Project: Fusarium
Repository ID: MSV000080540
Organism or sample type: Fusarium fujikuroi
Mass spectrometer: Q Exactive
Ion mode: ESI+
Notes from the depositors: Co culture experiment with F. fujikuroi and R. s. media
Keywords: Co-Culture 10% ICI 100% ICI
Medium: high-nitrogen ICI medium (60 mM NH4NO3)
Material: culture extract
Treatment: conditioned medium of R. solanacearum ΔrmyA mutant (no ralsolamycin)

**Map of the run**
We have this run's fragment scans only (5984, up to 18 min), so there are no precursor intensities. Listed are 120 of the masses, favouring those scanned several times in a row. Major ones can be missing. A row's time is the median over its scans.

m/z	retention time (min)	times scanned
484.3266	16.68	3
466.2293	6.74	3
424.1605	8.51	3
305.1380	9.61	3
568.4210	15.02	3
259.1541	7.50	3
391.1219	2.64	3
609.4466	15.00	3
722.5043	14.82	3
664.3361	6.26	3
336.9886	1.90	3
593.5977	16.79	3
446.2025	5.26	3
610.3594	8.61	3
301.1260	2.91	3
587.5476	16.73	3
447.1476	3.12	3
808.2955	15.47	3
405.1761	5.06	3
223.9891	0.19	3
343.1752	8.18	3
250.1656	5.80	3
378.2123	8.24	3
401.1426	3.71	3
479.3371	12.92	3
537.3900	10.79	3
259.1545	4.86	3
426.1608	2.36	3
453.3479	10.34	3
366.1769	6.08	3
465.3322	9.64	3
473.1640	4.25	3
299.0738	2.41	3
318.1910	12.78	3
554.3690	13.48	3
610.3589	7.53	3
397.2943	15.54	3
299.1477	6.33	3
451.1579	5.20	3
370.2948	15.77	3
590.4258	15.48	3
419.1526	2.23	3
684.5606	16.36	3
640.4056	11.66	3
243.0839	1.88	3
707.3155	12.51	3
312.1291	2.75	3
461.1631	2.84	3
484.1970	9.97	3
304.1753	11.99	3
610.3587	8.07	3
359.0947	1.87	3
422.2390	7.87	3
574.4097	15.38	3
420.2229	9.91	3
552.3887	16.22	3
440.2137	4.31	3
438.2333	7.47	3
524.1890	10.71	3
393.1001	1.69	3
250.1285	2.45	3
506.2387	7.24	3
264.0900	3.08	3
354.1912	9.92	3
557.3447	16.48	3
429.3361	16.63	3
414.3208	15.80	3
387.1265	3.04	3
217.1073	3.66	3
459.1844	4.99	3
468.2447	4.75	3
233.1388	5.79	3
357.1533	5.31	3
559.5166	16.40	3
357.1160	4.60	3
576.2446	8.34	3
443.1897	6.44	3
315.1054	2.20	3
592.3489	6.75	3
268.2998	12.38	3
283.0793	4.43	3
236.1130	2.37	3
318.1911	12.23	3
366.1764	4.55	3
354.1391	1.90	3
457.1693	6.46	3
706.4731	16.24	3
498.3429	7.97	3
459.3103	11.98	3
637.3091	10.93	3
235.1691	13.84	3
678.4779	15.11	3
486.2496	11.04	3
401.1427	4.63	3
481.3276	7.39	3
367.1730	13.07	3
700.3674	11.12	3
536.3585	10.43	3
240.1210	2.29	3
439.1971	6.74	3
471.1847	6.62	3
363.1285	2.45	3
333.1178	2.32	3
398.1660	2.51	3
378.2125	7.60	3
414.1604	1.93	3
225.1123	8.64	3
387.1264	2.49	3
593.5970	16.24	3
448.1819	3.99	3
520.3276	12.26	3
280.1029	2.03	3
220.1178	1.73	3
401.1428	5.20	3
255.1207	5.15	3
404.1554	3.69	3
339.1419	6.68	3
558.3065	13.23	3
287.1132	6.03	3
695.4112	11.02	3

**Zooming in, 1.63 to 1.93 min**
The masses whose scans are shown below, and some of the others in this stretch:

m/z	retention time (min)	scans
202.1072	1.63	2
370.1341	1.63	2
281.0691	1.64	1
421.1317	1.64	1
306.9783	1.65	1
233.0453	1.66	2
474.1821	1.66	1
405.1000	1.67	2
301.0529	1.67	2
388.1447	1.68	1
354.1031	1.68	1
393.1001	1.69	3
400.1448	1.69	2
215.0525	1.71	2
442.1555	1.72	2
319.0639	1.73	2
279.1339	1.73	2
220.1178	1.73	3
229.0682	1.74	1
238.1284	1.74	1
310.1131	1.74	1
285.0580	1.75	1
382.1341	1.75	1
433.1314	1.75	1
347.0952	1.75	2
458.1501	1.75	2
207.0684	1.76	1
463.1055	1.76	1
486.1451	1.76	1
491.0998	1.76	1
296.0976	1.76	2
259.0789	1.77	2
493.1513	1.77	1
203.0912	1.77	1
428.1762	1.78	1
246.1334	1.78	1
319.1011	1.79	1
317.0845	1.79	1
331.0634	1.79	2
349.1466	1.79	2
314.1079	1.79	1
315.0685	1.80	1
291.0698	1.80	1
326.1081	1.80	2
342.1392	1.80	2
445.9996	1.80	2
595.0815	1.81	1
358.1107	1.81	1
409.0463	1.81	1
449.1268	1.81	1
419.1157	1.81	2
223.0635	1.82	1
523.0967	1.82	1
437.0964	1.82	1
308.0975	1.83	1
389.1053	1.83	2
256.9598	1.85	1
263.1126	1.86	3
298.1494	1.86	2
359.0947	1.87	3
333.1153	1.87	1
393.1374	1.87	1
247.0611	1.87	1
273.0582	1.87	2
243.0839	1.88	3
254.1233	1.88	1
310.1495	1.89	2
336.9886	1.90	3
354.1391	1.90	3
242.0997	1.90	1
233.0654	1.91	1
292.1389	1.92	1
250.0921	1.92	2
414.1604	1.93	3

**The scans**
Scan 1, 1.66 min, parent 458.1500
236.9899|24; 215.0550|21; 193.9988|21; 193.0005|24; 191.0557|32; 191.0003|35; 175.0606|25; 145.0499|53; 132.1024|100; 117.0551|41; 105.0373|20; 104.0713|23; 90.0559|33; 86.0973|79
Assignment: Small ions: 117.0551 C5H9O3+, 104.0713 C4H10NO2+, 90.0559 C3H8NO2+, 86.0973 C5H12N+. Possible markers: 86.0973 (leucine or isoleucine immonium). Formula: undetermined. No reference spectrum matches.

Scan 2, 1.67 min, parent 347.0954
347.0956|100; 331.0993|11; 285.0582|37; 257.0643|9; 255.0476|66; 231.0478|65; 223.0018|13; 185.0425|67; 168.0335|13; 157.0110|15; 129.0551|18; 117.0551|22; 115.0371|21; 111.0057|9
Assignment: Composition C12H20NaO10+; not identified further.
Fragment ions:
- 111.0057 C3H4NaO3+
- 115.0371 C3H8NaO3+
- 117.0551 C5H9O3+
- 129.0551 C6H9O3+
- 157.0110 C4H6NaO5+
- 185.0425 C6H10NaO5+
- 231.0478 C7H12NaO7+
- 255.0476 C9H12NaO7+ (C3H8O3 lost)
- 257.0643 C9H14NaO7+ (C3H6O3 lost)
- 285.0582 C10H14NaO8+ (C2H6O2 lost)
- 347.0956 C12H20NaO10+ (precursor)

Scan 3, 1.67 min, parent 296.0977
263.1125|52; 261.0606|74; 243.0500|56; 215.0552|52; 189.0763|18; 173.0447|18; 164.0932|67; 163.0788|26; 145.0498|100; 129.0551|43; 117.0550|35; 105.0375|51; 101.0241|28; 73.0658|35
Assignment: Composition C10H18NO9+; not identified further.
Fragment ions:
- 73.0658 C4H9O+
- 101.0241 C4H5O3+
- 117.0550 C5H9O3+
- 129.0551 C6H9O3+
- 145.0498 C6H9O4+
- 164.0932 C6H14NO4+
- 173.0447 C7H9O5+
- 189.0763 C8H13O5+
- 215.0552 C9H11O6+
- 243.0500 C10H11O7+ (2 H2O + NH3 lost)
- 261.0606 C10H13O8+ (H2O + NH3 lost)

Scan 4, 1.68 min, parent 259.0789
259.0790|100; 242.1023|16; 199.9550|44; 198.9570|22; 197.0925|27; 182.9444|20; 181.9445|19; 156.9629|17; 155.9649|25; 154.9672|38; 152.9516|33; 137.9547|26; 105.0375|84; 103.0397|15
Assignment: Small ions: 103.0397 C4H7O3+. Formula: undetermined. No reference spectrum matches.

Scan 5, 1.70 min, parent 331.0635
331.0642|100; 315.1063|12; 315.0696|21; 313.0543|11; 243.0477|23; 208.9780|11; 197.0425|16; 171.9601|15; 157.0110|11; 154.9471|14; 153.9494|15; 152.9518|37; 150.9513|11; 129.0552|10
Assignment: Ion formula probably C11H16NaO10+. This ion alone may not settle the call.

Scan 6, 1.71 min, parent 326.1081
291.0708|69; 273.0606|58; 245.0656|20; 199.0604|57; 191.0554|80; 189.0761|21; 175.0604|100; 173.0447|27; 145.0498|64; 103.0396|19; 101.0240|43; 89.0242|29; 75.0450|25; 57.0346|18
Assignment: C11H20NO10+; most likely C11H16O10 as [M+NH4]+. No structure assigned.
Fragment ions:
- 57.0346 C3H5O+
- 75.0450 C3H7O2+
- 89.0242 C3H5O3+
- 101.0240 C4H5O3+
- 103.0396 C4H7O3+
- 145.0498 C6H9O4+
- 173.0447 C7H9O5+
- 175.0604 C7H11O5+
- 189.0761 C8H13O5+
- 191.0554 C7H11O6+
- 199.0604 C9H11O5+
- 245.0656 C10H13O7+
- 273.0606 C11H13O8+ (2 H2O + NH3 lost)
- 291.0708 C11H15O9+ (H2O + NH3 lost)

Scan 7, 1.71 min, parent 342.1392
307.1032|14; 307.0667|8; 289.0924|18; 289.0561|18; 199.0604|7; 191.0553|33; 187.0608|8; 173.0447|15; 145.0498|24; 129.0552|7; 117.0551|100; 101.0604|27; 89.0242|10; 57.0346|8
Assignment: C12H24NO10+; most likely C12H20O10 as [M+NH4]+. No structure assigned.
Fragment ions:
- 57.0346 C3H5O+
- 89.0242 C3H5O3+
- 101.0604 C5H9O2+
- 117.0551 C5H9O3+
- 129.0552 C6H9O3+
- 145.0498 C6H9O4+
- 173.0447 C7H9O5+
- 187.0608 C8H11O5+
- 191.0553 C7H11O6+
- 199.0604 C9H11O5+
- 289.0924 C12H17O8+ (2 H2O + NH3 lost)
- 307.1032 C12H19O9+ (H2O + NH3 lost)

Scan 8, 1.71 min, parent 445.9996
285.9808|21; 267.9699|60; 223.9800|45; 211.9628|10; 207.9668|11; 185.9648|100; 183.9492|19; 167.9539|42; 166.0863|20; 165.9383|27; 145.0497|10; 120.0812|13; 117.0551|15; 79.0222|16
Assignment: Likely inorganic or metal-containing ion.

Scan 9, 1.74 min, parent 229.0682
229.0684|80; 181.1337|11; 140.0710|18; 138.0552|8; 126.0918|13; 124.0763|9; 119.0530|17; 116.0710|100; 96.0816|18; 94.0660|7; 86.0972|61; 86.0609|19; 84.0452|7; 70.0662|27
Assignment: Formula: undetermined. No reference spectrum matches.

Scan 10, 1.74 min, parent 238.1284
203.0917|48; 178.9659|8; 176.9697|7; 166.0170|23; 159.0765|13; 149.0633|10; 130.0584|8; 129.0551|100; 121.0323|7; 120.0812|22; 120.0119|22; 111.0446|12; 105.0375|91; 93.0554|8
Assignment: Ion formula probably C9H20NO6+.
Fragment ions:
- 93.0554 C3H9O3+
- 111.0446 C6H7O2+
- 129.0551 C6H9O3+
- 203.0917 C9H15O5+ (H2O + NH3 lost)

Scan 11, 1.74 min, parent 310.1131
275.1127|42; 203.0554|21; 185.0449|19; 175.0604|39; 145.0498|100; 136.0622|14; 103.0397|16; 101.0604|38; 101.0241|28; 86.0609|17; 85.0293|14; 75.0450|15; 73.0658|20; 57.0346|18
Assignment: Small ions: 103.0397 C4H7O3+, 101.0604 C5H9O2+, 101.0241 C4H5O3+, 86.0609 C4H8NO+, 85.0293 C4H5O2+, 75.0450 C3H7O2+, 73.0658 C4H9O+, 57.0346 C3H5O+. Formula: undetermined. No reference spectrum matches.

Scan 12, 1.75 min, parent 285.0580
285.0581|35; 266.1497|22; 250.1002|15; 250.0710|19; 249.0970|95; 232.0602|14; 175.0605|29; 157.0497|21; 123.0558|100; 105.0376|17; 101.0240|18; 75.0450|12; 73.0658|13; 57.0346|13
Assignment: Small ions: 101.0240 C4H5O3+, 75.0450 C3H7O2+, 73.0658 C4H9O+, 57.0346 C3H5O+. Formula: undetermined. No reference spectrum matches.

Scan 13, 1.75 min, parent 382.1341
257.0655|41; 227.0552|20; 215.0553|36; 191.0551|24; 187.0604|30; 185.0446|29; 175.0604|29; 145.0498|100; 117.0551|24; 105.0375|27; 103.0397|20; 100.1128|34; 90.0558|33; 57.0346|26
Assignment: Ion formula probably C14H24NO11+.
Fragment ions:
- 57.0346 C3H5O+
- 103.0397 C4H7O3+
- 117.0551 C5H9O3+
- 145.0498 C6H9O4+
- 175.0604 C7H11O5+
- 185.0446 C8H9O5+
- 187.0604 C8H11O5+
- 191.0551 C7H11O6+
- 215.0553 C9H11O6+
- 257.0655 C11H13O7+

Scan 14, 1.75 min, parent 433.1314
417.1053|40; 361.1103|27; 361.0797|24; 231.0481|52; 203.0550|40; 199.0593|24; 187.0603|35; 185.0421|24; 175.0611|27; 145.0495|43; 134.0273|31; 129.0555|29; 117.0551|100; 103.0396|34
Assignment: Small ions: 129.0555 C6H9O3+, 117.0551 C5H9O3+, 103.0396 C4H7O3+. Formula: undetermined. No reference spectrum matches.

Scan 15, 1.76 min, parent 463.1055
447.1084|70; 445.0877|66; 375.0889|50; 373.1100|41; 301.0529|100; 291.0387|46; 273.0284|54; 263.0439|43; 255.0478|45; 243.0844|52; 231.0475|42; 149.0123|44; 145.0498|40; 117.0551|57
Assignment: Mass differences fit C6H10O5 to 301.0529. Small ions: 117.0551 C5H9O3+. Formula: undetermined. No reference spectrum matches.

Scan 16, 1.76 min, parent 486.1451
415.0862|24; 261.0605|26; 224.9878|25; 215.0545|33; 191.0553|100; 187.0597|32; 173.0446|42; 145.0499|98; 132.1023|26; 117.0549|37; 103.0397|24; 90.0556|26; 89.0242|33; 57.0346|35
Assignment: Formula candidates: C17H28NO15+ 0.71. Assuming C17H28NO15+: fragment formulas: 415.0862 C17H19O12+, 261.0605 C10H13O8+, 215.0545 C9H11O6+, 191.0553 C7H11O6+, 187.0597 C8H11O5+, 173.0446 C7H9O5+, 145.0499 C6H9O4+, 132.1023 C6H14NO2+, 117.0549 C5H9O3+, 103.0397 C4H7O3+, 90.0556 C3H8NO2+, 89.0242 C3H5O3+, 57.0346 C3H5O+. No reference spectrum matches.

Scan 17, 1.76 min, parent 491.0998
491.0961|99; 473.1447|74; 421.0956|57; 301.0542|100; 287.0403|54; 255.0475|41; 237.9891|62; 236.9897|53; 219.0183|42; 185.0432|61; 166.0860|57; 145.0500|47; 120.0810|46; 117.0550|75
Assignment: Small ions: 120.0810 C8H10N+, 117.0550 C5H9O3+. Possible markers: 120.0810 (phenylalanine immonium). Formula: undetermined. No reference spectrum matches.

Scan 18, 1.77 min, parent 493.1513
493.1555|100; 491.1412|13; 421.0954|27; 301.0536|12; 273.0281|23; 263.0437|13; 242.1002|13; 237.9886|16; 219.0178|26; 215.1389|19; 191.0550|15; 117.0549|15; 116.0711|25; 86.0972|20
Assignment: Small ions: 117.0549 C5H9O3+, 116.0711 C5H10NO2+, 86.0972 C5H12N+. Possible markers: 86.0972 (leucine or isoleucine immonium). Formula: undetermined. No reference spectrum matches.

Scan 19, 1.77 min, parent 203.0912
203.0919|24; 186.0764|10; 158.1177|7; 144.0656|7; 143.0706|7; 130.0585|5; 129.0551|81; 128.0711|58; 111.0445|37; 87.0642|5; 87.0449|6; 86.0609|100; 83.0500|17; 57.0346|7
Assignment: Composition C9H15O5+; not identified further. This ion alone may not settle the call.

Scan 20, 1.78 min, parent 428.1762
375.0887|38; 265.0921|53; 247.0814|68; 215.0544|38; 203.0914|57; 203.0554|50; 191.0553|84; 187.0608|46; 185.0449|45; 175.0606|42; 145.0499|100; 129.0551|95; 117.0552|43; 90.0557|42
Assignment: Small ions: 117.0552 C5H9O3+, 90.0557 C3H8NO2+. Formula: undetermined. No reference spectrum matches.

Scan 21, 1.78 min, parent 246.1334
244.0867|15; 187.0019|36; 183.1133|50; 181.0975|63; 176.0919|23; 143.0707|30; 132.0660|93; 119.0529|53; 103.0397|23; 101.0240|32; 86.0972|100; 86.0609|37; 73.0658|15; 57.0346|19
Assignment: Ion formula probably C11H20NO5+. Likely class: Carboxylic acids and derivatives.
Fragment ions:
- 57.0346 C3H5O+
- 73.0658 C4H9O+
- 86.0609 C4H8NO+
- 86.0972 C5H12N+
- 101.0240 C4H5O3+
- 103.0397 C4H7O3+
- 132.0660 C5H10NO3+
- 176.0919 C7H14NO4+ (C4H6O lost)

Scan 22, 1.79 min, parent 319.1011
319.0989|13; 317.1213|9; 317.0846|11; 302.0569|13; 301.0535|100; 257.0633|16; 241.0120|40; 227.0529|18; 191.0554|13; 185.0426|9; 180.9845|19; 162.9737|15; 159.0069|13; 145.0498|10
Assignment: Formula: undetermined. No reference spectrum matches.

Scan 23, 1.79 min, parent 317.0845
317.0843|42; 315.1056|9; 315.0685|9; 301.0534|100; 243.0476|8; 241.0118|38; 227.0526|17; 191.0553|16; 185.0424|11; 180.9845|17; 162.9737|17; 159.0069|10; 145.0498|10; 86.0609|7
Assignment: Mass differences fit C5H8O4 to 185.0424. Small ions: 86.0609 C4H8NO+. Formula: undetermined. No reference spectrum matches.

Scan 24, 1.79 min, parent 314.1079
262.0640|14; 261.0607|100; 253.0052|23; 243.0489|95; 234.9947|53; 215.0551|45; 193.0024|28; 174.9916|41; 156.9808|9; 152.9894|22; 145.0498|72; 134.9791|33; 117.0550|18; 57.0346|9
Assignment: Ion formula probably C10H20NO10+. This ion alone may not settle the call.

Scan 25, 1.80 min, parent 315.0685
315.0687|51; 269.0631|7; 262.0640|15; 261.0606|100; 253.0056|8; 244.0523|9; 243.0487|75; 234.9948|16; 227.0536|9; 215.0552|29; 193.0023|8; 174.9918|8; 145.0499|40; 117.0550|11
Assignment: C11H16NaO9+; most likely C11H16O9 as [M+Na]+. No structure assigned.
Fragment ions:
- 117.0550 C5H9O3+
- 145.0499 C6H9O4+
- 215.0552 C9H11O6+
- 227.0536 C8H12NaO6+ (C3H4O3 lost)
- 243.0487 C8H12NaO7+ (C3H4O2 lost)
- 269.0631 C10H14NaO7+ (CH2O2 lost)
- 315.0687 C11H16NaO9+ (precursor)

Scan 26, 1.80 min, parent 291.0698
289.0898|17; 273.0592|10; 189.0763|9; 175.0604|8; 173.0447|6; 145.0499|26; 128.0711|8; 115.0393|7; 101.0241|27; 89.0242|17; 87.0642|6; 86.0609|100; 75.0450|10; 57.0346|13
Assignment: Comes out with scan 6, and together they fit one molecule, C11H16O10, as [M+NH4]+ there and [M+H-H2O]+ here. From this scan alone: Small ions: 115.0393 C5H7O3+, 101.0241 C4H5O3+, 89.0242 C3H5O3+, 86.0609 C4H8NO+, 75.0450 C3H7O2+, 57.0346 C3H5O+. Formula candidates: C10H12N4NaO5+ 0.09. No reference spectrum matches.

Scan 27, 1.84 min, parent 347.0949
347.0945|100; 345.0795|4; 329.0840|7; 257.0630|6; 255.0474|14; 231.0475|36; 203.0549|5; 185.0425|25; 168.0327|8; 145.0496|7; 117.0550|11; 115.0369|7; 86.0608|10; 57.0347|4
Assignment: Comes out with scan 7, and the two masses fit one molecule, C12H20O10, as [M+NH4]+ there and [M+Na]+ here. So this ion is probably C12H20NaO10+.
Fragment ions:
- 57.0347 C3H5O+
- 115.0369 C3H8NaO3+
- 117.0550 C5H9O3+
- 145.0496 C6H9O4+
- 185.0425 C6H10NaO5+
- 203.0549 C8H11O6+
- 231.0475 C7H12NaO7+
- 255.0474 C9H12NaO7+ (C3H8O3 lost)
- 257.0630 C9H14NaO7+ (C3H6O3 lost)
- 329.0840 C12H18NaO9+ (H2O lost)
- 347.0945 C12H20NaO10+ (precursor)

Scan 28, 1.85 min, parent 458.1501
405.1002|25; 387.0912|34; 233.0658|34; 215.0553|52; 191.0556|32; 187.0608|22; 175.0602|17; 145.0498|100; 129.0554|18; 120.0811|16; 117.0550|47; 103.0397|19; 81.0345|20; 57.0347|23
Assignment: Small ions: 129.0554 C6H9O3+, 120.0811 C8H10N+, 117.0550 C5H9O3+, 103.0397 C4H7O3+, 81.0345 C5H5O+, 57.0347 C3H5O+. Possible markers: 120.0811 (phenylalanine immonium). Formula candidates: C20H28NO9S+ 0.10. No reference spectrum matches.

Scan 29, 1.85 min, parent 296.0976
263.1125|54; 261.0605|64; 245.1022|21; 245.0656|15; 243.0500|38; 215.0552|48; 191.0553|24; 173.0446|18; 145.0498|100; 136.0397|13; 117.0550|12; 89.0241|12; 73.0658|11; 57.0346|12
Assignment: C10H18NO9+; most likely C10H14O9 as [M+NH4]+. No structure assigned.
Fragment ions:
- 57.0346 C3H5O+
- 73.0658 C4H9O+
- 89.0241 C3H5O3+
- 117.0550 C5H9O3+
- 145.0498 C6H9O4+
- 173.0446 C7H9O5+
- 191.0553 C7H11O6+
- 215.0552 C9H11O6+
- 243.0500 C10H11O7+ (2 H2O + NH3 lost)
- 261.0605 C10H13O8+ (H2O + NH3 lost)

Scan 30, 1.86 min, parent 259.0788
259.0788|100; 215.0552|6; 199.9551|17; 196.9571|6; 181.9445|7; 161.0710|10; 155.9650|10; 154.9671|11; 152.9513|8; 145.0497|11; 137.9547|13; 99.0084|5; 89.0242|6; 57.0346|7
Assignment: Small ions: 89.0242 C3H5O3+, 57.0346 C3H5O+. Formula: undetermined. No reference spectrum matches.

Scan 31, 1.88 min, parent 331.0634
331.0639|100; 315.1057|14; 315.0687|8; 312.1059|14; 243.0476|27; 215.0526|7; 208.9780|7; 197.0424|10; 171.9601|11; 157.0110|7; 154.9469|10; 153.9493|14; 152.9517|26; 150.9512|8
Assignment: Comes out with scan 6, and together they fit one molecule, C11H16O10, as [M+NH4]+ there and [M+Na]+ here. The ion is then C11H16NaO10+.

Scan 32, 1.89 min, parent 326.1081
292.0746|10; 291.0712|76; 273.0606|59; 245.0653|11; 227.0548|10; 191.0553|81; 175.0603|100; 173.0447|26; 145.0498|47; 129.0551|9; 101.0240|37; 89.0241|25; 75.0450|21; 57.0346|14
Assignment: C11H20NO10+; most likely C11H16O10 as [M+NH4]+. No structure assigned.
Fragment ions:
- 57.0346 C3H5O+
- 75.0450 C3H7O2+
- 89.0241 C3H5O3+
- 101.0240 C4H5O3+
- 129.0551 C6H9O3+
- 145.0498 C6H9O4+
- 173.0447 C7H9O5+
- 175.0603 C7H11O5+
- 191.0553 C7H11O6+
- 227.0548 C10H11O6+
- 245.0653 C10H13O7+
- 273.0606 C11H13O8+ (2 H2O + NH3 lost)
- 291.0712 C11H15O9+ (H2O + NH3 lost)

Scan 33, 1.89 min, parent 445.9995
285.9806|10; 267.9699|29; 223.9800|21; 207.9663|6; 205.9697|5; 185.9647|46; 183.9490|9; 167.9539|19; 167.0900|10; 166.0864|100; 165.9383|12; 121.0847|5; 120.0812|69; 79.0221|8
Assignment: Likely inorganic or metal-containing ion.

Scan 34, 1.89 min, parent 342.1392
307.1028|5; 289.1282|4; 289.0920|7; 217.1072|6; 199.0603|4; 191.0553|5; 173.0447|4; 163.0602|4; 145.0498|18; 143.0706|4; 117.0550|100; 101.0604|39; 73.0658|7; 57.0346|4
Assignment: C12H24NO10+; most likely C12H20O10 as [M+NH4]+. No structure assigned.
Fragment ions:
- 57.0346 C3H5O+
- 73.0658 C4H9O+
- 101.0604 C5H9O2+
- 117.0550 C5H9O3+
- 145.0498 C6H9O4+
- 163.0602 C6H11O5+
- 191.0553 C7H11O6+
- 199.0603 C9H11O5+
- 217.1072 C10H17O5+
- 289.0920 C12H17O8+ (2 H2O + NH3 lost)
- 307.1028 C12H19O9+ (H2O + NH3 lost)

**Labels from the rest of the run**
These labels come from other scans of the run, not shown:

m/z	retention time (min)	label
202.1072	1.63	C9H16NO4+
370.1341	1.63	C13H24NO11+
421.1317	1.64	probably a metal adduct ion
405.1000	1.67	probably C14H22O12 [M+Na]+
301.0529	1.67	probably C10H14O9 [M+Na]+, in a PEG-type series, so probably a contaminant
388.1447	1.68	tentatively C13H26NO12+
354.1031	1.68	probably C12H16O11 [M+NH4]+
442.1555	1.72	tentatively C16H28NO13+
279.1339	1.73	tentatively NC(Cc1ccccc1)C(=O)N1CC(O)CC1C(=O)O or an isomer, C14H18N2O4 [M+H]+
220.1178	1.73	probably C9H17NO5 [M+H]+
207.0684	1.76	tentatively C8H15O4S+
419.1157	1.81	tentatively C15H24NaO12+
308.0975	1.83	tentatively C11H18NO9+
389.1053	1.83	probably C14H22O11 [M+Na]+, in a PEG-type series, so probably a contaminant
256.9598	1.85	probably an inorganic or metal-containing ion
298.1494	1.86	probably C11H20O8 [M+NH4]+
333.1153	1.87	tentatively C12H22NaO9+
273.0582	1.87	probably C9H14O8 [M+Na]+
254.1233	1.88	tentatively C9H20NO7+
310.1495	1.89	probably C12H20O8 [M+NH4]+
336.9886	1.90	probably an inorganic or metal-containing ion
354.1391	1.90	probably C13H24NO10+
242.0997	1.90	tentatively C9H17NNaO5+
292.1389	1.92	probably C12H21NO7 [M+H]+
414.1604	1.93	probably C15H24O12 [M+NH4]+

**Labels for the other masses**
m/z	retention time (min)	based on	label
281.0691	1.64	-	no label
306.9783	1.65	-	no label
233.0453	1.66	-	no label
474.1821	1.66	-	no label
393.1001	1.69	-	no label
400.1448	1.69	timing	probably [M+NH4]+ of the molecule that gives 405.1000 (C14H22O12)
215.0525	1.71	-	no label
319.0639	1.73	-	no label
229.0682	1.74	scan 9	no label
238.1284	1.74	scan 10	tentatively C9H20NO6+
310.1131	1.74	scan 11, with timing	probably [M+NH4]+ of the molecule that gives 315.0685 (C11H16O9), in a PEG-type series, so probably a contaminant
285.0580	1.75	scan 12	no label
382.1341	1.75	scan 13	tentatively C14H24NO11+
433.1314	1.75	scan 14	no label
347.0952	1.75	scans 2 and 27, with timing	probably [M+Na]+ of the molecule that gives 342.1392 (C12H20O10)
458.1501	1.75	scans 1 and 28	no label
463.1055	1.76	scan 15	no label
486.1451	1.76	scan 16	no label
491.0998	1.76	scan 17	no label
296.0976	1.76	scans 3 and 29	probably C10H14O9 [M+NH4]+
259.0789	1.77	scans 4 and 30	no label
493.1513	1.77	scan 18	no label
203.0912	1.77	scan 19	probably C9H15O5+
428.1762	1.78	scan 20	no label
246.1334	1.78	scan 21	tentatively C11H20NO5+
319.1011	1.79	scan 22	no label
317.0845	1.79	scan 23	no label
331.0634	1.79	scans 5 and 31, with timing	probably [M+Na]+ of the molecule that gives 326.1081 (C11H16O10)
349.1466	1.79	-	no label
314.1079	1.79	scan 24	tentatively C10H20NO10+
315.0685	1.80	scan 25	probably C11H16O9 [M+Na]+, in a PEG-type series, so probably a contaminant
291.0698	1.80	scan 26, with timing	probably [M+H-H2O]+ of the molecule that gives 326.1081 (C11H16O10)
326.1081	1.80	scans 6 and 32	probably C11H16O10 [M+NH4]+
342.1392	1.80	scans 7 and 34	probably C12H20O10 [M+NH4]+
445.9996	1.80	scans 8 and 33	probably an inorganic or metal-containing ion
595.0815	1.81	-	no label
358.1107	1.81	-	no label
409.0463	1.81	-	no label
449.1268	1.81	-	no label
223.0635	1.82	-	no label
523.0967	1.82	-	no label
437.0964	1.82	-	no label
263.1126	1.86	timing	probably [M+H-H2O]+ of the molecule that gives 298.1494 (C11H20O8)
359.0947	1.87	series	likely an ethoxylated polymer, one of a series 44.026 Da apart in neutral mass
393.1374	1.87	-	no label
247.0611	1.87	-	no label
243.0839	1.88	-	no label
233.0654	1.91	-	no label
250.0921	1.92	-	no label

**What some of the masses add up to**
- At 1.67 min, 2 masses probably come from one molecule, C14H22O12: 405.1000 [M+Na]+ and 400.1448 [M+NH4]+.
- At 1.80 min, 2 masses probably come from one molecule, C11H16O9, in a PEG-type series, so probably a contaminant: 315.0685 [M+Na]+ and 310.1131 [M+NH4]+.
- At 1.80 min, 3 masses probably come from one molecule, C11H16O10: 326.1081 [M+NH4]+, 331.0634 [M+Na]+ and 291.0698 [M+H-H2O]+.
- At 1.80 min, 2 masses probably come from one molecule, C12H20O10: 342.1392 [M+NH4]+ and 347.0952 [M+Na]+.
- At 1.86 min, 2 masses probably come from one molecule, C11H20O8: 298.1494 [M+NH4]+ and 263.1126 [M+H-H2O]+.